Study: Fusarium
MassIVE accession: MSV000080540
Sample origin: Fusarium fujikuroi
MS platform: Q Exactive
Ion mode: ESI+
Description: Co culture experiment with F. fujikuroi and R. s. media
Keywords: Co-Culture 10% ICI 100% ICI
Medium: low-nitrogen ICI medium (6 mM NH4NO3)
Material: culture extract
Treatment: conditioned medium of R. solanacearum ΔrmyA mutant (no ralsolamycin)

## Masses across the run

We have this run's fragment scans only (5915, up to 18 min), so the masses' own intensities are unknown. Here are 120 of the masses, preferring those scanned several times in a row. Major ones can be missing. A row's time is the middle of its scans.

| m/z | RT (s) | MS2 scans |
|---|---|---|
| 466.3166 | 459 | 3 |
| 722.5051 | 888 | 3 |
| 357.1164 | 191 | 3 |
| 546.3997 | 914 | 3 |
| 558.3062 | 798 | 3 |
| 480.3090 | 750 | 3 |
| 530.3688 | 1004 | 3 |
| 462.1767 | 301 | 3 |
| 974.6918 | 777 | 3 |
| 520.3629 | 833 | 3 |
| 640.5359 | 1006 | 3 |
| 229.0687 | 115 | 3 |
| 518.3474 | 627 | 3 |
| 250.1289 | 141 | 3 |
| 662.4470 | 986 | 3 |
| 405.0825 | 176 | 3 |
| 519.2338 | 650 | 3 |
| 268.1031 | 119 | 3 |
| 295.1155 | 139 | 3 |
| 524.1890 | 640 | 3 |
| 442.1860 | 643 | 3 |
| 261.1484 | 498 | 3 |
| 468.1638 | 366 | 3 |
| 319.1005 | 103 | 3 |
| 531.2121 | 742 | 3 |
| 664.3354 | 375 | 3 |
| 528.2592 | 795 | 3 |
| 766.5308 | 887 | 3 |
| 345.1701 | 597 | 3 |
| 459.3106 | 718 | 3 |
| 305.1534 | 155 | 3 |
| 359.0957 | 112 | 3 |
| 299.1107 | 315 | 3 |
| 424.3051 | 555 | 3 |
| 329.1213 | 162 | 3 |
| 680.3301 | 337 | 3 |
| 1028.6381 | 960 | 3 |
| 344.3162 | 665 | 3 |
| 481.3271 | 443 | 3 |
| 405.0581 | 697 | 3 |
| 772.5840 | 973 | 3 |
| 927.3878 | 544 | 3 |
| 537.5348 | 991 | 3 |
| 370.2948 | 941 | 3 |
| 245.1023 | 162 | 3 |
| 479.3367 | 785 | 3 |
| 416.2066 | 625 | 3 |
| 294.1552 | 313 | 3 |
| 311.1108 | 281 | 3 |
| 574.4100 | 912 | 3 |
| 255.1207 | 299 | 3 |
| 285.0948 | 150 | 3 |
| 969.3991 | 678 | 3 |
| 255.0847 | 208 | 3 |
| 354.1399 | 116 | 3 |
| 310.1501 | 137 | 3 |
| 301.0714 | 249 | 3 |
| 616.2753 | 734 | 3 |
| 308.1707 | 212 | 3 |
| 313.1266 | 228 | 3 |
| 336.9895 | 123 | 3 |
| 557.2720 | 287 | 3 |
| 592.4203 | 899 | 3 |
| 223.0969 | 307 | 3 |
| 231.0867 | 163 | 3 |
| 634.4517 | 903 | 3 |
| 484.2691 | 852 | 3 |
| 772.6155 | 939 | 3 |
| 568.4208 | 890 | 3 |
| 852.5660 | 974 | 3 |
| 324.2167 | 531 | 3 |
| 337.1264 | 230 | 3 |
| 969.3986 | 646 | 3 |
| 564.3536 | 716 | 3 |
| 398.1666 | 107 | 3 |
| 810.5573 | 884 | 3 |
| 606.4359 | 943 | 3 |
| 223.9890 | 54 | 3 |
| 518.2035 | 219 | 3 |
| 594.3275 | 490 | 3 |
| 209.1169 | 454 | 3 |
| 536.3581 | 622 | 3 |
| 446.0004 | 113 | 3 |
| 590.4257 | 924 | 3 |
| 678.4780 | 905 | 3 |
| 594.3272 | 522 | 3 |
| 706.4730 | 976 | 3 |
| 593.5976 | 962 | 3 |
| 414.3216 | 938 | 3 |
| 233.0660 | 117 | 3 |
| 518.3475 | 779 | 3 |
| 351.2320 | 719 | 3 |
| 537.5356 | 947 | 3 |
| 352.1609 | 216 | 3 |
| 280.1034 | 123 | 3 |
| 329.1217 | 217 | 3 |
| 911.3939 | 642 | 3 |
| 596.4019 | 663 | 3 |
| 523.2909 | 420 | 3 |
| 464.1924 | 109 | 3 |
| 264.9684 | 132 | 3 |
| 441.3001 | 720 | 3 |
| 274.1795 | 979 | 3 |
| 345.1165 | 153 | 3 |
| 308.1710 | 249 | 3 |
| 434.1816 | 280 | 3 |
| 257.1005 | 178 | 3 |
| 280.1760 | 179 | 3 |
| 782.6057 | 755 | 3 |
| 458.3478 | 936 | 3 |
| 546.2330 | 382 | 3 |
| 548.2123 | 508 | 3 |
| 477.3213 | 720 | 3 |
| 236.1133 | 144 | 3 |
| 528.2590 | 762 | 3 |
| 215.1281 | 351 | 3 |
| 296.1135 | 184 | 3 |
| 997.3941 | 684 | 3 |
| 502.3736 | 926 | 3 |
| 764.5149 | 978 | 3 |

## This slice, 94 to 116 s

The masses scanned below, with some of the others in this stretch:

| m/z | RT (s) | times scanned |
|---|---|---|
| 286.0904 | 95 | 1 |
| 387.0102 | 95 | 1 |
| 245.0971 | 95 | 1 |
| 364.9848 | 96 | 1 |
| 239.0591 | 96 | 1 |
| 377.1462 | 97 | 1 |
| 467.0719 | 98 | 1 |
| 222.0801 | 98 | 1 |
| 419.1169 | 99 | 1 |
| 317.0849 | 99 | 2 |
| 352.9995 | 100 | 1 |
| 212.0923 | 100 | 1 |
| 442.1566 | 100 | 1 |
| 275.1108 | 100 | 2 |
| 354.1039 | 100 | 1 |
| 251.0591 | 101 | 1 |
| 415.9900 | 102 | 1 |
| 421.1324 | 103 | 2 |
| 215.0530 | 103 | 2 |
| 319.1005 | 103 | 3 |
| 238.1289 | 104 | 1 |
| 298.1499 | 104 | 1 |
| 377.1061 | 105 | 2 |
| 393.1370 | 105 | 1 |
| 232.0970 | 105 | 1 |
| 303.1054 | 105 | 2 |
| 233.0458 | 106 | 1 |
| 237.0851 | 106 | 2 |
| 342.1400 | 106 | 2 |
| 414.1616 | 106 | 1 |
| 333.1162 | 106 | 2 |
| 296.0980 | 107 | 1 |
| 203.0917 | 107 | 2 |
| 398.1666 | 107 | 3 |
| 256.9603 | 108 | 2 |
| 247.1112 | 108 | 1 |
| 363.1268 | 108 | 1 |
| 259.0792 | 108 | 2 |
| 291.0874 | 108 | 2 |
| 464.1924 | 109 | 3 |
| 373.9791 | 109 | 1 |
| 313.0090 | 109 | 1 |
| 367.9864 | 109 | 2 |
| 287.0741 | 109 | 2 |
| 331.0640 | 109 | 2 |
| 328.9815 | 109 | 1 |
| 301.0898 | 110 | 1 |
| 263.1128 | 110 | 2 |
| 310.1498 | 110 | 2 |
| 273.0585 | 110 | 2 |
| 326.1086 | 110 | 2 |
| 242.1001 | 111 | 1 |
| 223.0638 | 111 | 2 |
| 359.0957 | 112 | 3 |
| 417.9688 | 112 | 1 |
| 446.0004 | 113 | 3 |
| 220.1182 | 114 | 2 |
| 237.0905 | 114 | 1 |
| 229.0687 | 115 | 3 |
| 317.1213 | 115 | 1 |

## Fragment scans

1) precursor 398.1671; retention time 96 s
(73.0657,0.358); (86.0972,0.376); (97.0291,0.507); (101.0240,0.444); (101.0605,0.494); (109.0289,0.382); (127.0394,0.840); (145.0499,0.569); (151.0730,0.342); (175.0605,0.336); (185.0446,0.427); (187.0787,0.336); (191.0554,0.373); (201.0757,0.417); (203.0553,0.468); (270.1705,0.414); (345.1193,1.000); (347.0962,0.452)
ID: Small ions: 127.0394 C6H7O3+, 109.0289 C6H5O2+, 101.0605 C5H9O2+, 101.0240 C4H5O3+, 97.0291 C5H5O2+, 86.0972 C5H12N+, 73.0657 C4H9O+. Possible markers: 86.0972 (leucine or isoleucine immonium). Ranked ion formulas (unconfirmed): C16H32NO6S2+ 0.27. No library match.

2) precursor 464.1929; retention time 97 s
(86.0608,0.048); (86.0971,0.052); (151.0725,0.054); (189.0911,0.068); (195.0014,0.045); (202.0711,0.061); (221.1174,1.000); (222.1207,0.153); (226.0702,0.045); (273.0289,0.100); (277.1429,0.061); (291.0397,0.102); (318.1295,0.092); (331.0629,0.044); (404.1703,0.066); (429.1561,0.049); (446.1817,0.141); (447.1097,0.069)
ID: Small ions: 86.0971 C5H12N+. No formula scored well. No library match.

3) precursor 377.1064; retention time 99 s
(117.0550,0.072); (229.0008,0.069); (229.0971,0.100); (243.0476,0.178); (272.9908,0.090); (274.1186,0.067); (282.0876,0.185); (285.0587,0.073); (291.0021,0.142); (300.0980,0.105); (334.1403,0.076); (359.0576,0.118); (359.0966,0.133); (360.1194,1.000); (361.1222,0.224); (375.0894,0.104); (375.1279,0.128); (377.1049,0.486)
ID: Neutral losses: H2O to 359.0966. Small ions: 117.0550 C5H9O3+. No formula scored well. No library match.

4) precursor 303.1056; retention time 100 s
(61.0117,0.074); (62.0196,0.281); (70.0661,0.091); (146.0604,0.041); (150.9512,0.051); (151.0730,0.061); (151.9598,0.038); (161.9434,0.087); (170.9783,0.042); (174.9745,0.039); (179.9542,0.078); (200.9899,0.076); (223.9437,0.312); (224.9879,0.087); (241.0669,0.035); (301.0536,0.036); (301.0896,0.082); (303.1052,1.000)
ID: Reads as metal adduct ion. (p = 0.53)

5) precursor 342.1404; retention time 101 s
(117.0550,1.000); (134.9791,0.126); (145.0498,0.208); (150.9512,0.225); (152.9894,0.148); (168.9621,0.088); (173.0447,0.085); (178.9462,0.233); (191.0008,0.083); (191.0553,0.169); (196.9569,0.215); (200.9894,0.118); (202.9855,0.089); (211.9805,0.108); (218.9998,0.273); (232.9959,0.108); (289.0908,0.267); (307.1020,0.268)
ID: Best ion formula, uncertain: C12H24NO10+. This scan alone may not settle the call.

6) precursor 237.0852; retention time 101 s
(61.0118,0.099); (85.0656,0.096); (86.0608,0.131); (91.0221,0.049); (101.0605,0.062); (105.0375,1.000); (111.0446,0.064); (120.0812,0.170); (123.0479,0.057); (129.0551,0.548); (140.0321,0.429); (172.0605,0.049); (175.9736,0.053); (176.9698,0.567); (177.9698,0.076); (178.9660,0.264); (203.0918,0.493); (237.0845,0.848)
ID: Small ions: 129.0551 C6H9O3+, 111.0446 C6H7O2+, 101.0605 C5H9O2+, 86.0608 C4H8NO+, 85.0656 C5H9O+. No formula scored well. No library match.

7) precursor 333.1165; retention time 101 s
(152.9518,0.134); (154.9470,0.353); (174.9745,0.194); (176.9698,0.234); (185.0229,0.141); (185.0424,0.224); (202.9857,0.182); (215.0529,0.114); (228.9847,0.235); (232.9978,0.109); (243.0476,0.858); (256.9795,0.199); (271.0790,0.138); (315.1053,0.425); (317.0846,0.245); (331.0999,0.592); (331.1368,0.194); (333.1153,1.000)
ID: Best ion formula, uncertain: C12H22NaO9+. This scan alone may not settle the call.

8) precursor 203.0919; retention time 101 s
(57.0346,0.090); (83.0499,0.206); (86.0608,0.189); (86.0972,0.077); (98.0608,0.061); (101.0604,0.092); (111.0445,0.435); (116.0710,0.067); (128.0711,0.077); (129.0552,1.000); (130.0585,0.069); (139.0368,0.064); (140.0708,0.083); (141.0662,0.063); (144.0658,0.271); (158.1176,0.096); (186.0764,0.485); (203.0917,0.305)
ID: Best ion formula, uncertain: C9H15O5+. This spectrum alone may not be enough to confirm it. (p = 0.55).
Fragment ions:
  203.0917 precursor
  129.0552 C6H9O3+ (loss of C3H6O2)
  111.0445 C6H7O2+ (loss of C3H8O3)
  101.0604 C5H9O2+
  83.0499 C5H7O+
  57.0346 C3H5O+

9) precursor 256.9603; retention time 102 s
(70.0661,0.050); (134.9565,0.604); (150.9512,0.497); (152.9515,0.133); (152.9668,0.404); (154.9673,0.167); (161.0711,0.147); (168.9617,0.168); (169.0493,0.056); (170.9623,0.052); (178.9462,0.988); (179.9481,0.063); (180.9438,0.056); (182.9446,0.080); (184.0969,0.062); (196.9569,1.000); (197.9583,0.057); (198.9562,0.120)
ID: Reads as inorganic or metal-containing ion. (p = 0.80)

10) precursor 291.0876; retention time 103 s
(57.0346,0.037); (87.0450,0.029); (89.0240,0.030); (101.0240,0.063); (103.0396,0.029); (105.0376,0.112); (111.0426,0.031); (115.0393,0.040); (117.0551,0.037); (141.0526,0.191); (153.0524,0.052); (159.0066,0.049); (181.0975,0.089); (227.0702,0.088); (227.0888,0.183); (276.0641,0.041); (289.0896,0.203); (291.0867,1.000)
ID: Small ions: 117.0551 C5H9O3+, 115.0393 C5H7O3+, 103.0396 C4H7O3+, 101.0240 C4H5O3+, 89.0240 C3H5O3+, 87.0450 C4H7O2+. No formula scored well. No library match.

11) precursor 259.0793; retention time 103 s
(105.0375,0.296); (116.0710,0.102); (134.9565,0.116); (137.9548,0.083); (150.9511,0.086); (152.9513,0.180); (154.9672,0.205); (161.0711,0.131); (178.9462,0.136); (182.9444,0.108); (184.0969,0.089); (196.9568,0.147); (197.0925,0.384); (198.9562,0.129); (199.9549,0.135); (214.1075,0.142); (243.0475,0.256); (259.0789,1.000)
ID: Small ions: 116.0710 C5H10NO2+. No formula scored well. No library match.

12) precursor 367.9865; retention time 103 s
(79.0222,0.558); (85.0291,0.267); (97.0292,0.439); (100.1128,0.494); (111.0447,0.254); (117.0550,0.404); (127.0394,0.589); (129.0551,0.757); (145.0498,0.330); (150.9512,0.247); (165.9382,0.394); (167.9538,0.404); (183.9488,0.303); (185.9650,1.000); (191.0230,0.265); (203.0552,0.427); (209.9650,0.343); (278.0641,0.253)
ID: Small ions: 129.0551 C6H9O3+, 127.0394 C6H7O3+, 117.0550 C5H9O3+, 111.0447 C6H7O2+, 100.1128 C6H14N+, 97.0292 C5H5O2+, 85.0291 C4H5O2+. No formula scored well. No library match.

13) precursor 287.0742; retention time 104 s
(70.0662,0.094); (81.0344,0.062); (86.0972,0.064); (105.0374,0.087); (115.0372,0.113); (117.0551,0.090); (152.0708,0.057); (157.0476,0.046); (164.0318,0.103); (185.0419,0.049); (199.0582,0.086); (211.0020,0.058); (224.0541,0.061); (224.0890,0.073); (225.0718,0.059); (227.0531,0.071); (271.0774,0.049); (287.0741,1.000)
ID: Neutral losses: C2H4O2 to 227.0531. Small ions: 117.0551 C5H9O3+, 86.0972 C5H12N+, 81.0344 C5H5O+. Possible markers: 86.0972 (leucine or isoleucine immonium). No formula scored well. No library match.

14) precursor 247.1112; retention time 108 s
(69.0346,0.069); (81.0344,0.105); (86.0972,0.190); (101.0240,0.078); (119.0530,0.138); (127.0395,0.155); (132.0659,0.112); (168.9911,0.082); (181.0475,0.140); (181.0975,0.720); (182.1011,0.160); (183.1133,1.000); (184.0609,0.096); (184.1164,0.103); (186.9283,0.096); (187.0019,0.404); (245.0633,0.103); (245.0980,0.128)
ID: Small ions: 132.0659 C5H10NO3+, 127.0395 C6H7O3+, 101.0240 C4H5O3+, 86.0972 C5H12N+, 81.0344 C5H5O+. Possible markers: 86.0972 (leucine or isoleucine immonium). No formula scored well. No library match.

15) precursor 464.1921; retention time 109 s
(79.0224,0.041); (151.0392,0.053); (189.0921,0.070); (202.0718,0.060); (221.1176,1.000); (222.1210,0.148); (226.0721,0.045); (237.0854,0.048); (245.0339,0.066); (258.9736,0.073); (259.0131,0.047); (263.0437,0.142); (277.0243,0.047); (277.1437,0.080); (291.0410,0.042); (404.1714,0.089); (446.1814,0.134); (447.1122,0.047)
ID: No formula scored well. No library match.

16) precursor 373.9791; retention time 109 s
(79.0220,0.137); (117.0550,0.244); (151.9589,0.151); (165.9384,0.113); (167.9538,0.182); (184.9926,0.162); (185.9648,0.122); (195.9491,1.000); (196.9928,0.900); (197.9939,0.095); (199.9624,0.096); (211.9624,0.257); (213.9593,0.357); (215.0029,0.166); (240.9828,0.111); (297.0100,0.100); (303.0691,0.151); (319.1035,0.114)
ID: Reads as inorganic or metal-containing ion. (p = 0.80)

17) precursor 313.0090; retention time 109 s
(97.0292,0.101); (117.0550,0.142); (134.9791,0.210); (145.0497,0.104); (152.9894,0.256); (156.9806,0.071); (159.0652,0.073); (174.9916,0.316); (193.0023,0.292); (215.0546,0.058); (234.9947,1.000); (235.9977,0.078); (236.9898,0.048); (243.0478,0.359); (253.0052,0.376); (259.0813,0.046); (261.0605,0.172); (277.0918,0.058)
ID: Small ions: 97.0292 C5H5O2+. No formula scored well. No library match.

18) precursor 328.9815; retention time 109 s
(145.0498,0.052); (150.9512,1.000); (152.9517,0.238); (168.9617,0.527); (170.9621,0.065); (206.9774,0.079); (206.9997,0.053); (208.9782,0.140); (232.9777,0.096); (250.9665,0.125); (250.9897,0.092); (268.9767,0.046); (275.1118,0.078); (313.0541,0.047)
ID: Reads as inorganic or metal-containing ion. (p = 0.80)

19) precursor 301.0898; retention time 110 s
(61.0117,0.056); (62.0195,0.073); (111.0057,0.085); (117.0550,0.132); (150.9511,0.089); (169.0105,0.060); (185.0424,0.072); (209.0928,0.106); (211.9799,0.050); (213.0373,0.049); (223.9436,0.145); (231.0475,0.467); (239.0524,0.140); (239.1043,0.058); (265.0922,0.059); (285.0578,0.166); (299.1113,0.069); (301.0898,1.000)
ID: Best ion formula, uncertain: C11H18NaO8+. Another ion of the same compound would help confirm this. (p = 0.71).
Fragment ions:
  301.0898 precursor
  265.0922 C10H17O8+ (loss of CHNa)
  239.0524 C9H12NaO6+ (loss of C2H6O2)
  231.0475 C7H12NaO7+ (loss of C4H6O)
  213.0373 C7H10NaO6+ (loss of C4H8O2)
  185.0424 C6H10NaO5+
  169.0105 C5H6NaO5+
  117.0550 C5H9O3+
  111.0057 C3H4NaO3+

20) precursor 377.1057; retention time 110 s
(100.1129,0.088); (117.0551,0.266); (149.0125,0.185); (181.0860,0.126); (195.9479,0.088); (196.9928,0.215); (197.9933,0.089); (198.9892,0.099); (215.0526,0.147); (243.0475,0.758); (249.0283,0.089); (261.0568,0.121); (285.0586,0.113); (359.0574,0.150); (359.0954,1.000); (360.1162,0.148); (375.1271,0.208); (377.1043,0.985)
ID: Small ions: 117.0551 C5H9O3+, 100.1129 C6H14N+. No formula scored well. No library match.

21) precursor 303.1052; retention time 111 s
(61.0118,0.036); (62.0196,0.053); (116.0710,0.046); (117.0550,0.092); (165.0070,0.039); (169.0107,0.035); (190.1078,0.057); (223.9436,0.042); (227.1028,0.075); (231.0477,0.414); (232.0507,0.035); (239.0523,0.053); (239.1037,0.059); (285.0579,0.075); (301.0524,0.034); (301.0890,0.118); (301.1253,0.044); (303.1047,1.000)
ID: Best ion formula, uncertain: C11H20NaO8+. This scan alone may not settle the call.

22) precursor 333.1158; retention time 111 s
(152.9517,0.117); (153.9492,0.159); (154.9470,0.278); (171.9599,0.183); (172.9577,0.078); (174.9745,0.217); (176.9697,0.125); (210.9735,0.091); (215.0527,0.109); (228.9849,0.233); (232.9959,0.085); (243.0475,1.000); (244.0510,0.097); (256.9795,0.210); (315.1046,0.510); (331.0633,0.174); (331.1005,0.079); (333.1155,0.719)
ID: Best ion formula, uncertain: C12H22NaO9+.

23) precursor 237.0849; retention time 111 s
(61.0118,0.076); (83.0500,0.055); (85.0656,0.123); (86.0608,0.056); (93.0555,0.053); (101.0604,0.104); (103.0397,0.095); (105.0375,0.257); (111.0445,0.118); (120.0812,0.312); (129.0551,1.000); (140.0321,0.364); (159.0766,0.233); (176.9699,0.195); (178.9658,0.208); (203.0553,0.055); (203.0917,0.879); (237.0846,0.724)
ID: Likely formula C9H14N2O4 ([M+Na]+, ion C9H14N2NaO4+). Another ion of the same compound would help confirm this. (p = 0.81).
Fragment ions:
  237.0846 precursor
  159.0766 C6H11N2O3+ (loss of C3H3NaO)
  140.0321 C4H7NNaO3+ (loss of C5H7NO)
  129.0551 C6H9O3+
  120.0812 C8H10N+
  111.0445 C6H7O2+
  103.0397 C4H7O3+
  101.0604 C5H9O2+
  93.0555 C3H9O3+
  86.0608 C4H8NO+
  85.0656 C5H9O+
  83.0500 C5H7O+

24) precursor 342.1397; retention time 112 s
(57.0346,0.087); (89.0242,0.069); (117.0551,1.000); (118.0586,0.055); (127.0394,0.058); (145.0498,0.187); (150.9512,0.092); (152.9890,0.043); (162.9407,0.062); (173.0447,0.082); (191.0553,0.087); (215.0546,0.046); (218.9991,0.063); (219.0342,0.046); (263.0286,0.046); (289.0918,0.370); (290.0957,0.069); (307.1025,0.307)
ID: Likely formula C12H20O10 ([M+NH4]+, ion C12H24NO10+). (p = 0.81).
Fragment ions:
  307.1025 C12H19O9+ (loss of H2O + NH3)
  289.0918 C12H17O8+ (loss of 2 H2O + NH3)
  191.0553 C7H11O6+
  173.0447 C7H9O5+
  145.0498 C6H9O4+
  127.0394 C6H7O3+
  117.0551 C5H9O3+
  89.0242 C3H5O3+
  57.0346 C3H5O+

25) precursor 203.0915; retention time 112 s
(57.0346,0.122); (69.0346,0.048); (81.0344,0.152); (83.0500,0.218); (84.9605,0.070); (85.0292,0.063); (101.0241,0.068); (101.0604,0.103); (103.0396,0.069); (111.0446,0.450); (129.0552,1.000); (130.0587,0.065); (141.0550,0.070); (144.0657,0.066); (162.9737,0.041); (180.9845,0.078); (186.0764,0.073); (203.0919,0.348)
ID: Best ion formula, uncertain: C9H15O5+. Another ion of the same compound would help confirm this. (p = 0.58).
Fragment ions:
  203.0919 precursor
  141.0550 C7H9O3+ (loss of C2H6O2)
  129.0552 C6H9O3+ (loss of C3H6O2)
  111.0446 C6H7O2+ (loss of C3H8O3)
  103.0396 C4H7O3+
  101.0604 C5H9O2+
  101.0241 C4H5O3+
  85.0292 C4H5O2+
  83.0500 C5H7O+
  81.0344 C5H5O+
  69.0346 C4H5O+
  57.0346 C3H5O+

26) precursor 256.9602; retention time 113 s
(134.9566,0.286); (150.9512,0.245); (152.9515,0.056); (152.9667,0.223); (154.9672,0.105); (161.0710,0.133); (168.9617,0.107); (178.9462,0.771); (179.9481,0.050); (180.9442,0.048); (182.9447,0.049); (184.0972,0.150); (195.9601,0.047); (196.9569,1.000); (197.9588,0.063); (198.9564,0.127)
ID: Reads as inorganic or metal-containing ion. (p = 0.80)

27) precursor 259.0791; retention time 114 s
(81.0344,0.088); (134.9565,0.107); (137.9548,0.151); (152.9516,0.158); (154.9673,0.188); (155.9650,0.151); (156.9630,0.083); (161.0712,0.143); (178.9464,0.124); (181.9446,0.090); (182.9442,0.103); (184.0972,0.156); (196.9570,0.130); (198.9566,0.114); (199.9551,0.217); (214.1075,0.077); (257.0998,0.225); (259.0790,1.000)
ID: Small ions: 81.0344 C5H5O+. No formula scored well. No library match.

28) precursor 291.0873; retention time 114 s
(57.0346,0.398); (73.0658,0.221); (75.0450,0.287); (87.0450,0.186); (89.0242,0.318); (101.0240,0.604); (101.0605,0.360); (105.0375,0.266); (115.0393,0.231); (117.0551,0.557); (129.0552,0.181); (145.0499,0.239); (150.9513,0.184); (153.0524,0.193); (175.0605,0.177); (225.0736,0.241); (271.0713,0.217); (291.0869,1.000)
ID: Small ions: 129.0552 C6H9O3+, 117.0551 C5H9O3+, 115.0393 C5H7O3+, 101.0605 C5H9O2+, 101.0240 C4H5O3+, 89.0242 C3H5O3+, 87.0450 C4H7O2+, 75.0450 C3H7O2+. No formula scored well. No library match.

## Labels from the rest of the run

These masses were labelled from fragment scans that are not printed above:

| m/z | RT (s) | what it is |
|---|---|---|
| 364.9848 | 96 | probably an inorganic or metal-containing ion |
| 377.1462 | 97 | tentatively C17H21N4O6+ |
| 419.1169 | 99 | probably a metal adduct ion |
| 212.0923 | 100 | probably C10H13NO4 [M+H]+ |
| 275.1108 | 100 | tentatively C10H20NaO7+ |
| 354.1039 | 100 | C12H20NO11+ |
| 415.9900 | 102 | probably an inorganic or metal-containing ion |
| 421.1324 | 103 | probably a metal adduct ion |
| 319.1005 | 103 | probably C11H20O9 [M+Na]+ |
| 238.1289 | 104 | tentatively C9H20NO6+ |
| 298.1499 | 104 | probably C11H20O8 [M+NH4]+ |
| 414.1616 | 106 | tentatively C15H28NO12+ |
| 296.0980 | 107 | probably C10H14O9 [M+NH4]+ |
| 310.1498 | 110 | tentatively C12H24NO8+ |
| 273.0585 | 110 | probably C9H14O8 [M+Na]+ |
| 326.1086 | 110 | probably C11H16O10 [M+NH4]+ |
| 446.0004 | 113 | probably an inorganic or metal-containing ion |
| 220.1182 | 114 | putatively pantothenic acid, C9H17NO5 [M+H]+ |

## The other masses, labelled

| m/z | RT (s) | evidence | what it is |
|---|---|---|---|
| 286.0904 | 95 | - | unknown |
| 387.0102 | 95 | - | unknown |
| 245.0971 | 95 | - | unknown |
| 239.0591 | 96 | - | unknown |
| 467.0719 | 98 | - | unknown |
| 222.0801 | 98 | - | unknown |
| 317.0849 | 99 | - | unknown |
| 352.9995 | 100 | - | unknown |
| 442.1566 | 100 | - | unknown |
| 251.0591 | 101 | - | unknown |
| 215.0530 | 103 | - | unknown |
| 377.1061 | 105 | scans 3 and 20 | unknown |
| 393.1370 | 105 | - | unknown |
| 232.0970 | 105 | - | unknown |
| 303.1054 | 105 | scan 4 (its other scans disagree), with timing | probably [M+Na]+ of the molecule that gives 298.1499 (C11H20O8) |
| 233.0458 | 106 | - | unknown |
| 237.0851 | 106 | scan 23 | probably C9H14N2O4 [M+Na]+ |
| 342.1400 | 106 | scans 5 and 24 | probably C12H20O10 [M+NH4]+ |
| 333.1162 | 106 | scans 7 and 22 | tentatively C12H22NaO9+ |
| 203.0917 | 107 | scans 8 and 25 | tentatively C9H15O5+ |
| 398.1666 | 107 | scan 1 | unknown |
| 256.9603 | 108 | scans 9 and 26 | probably an inorganic or metal-containing ion |
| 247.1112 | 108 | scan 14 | unknown |
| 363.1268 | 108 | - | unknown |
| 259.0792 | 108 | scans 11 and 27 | unknown |
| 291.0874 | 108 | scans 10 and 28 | unknown |
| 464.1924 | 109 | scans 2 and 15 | unknown |
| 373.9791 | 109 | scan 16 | probably an inorganic or metal-containing ion |
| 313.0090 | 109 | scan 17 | unknown |
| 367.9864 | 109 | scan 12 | unknown |
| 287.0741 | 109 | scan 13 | unknown |
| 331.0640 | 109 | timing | probably [M+Na]+ of the molecule that gives 326.1086 (C11H16O10) |
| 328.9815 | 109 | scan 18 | probably an inorganic or metal-containing ion |
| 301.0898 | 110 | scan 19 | tentatively C11H18NaO8+ |
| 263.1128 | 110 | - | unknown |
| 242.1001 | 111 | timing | probably [M+Na]+ of the molecule that gives 220.1182 (putatively pantothenic acid) |
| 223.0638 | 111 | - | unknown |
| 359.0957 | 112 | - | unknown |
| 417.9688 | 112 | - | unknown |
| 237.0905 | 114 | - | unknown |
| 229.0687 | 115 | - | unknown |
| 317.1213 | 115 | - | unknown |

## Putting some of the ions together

- At 104 s, 2 masses probably come from one molecule, C11H20O8: 298.1499 [M+NH4]+ and 303.1054 [M+Na]+.
- At 110 s, 2 masses probably come from one molecule, C11H16O10: 326.1086 [M+NH4]+ and 331.0640 [M+Na]+.
- At 114 s, 2 masses probably come from one molecule, putatively pantothenic acid (C9H17NO5): 220.1182 [M+H]+ and 242.1001 [M+Na]+.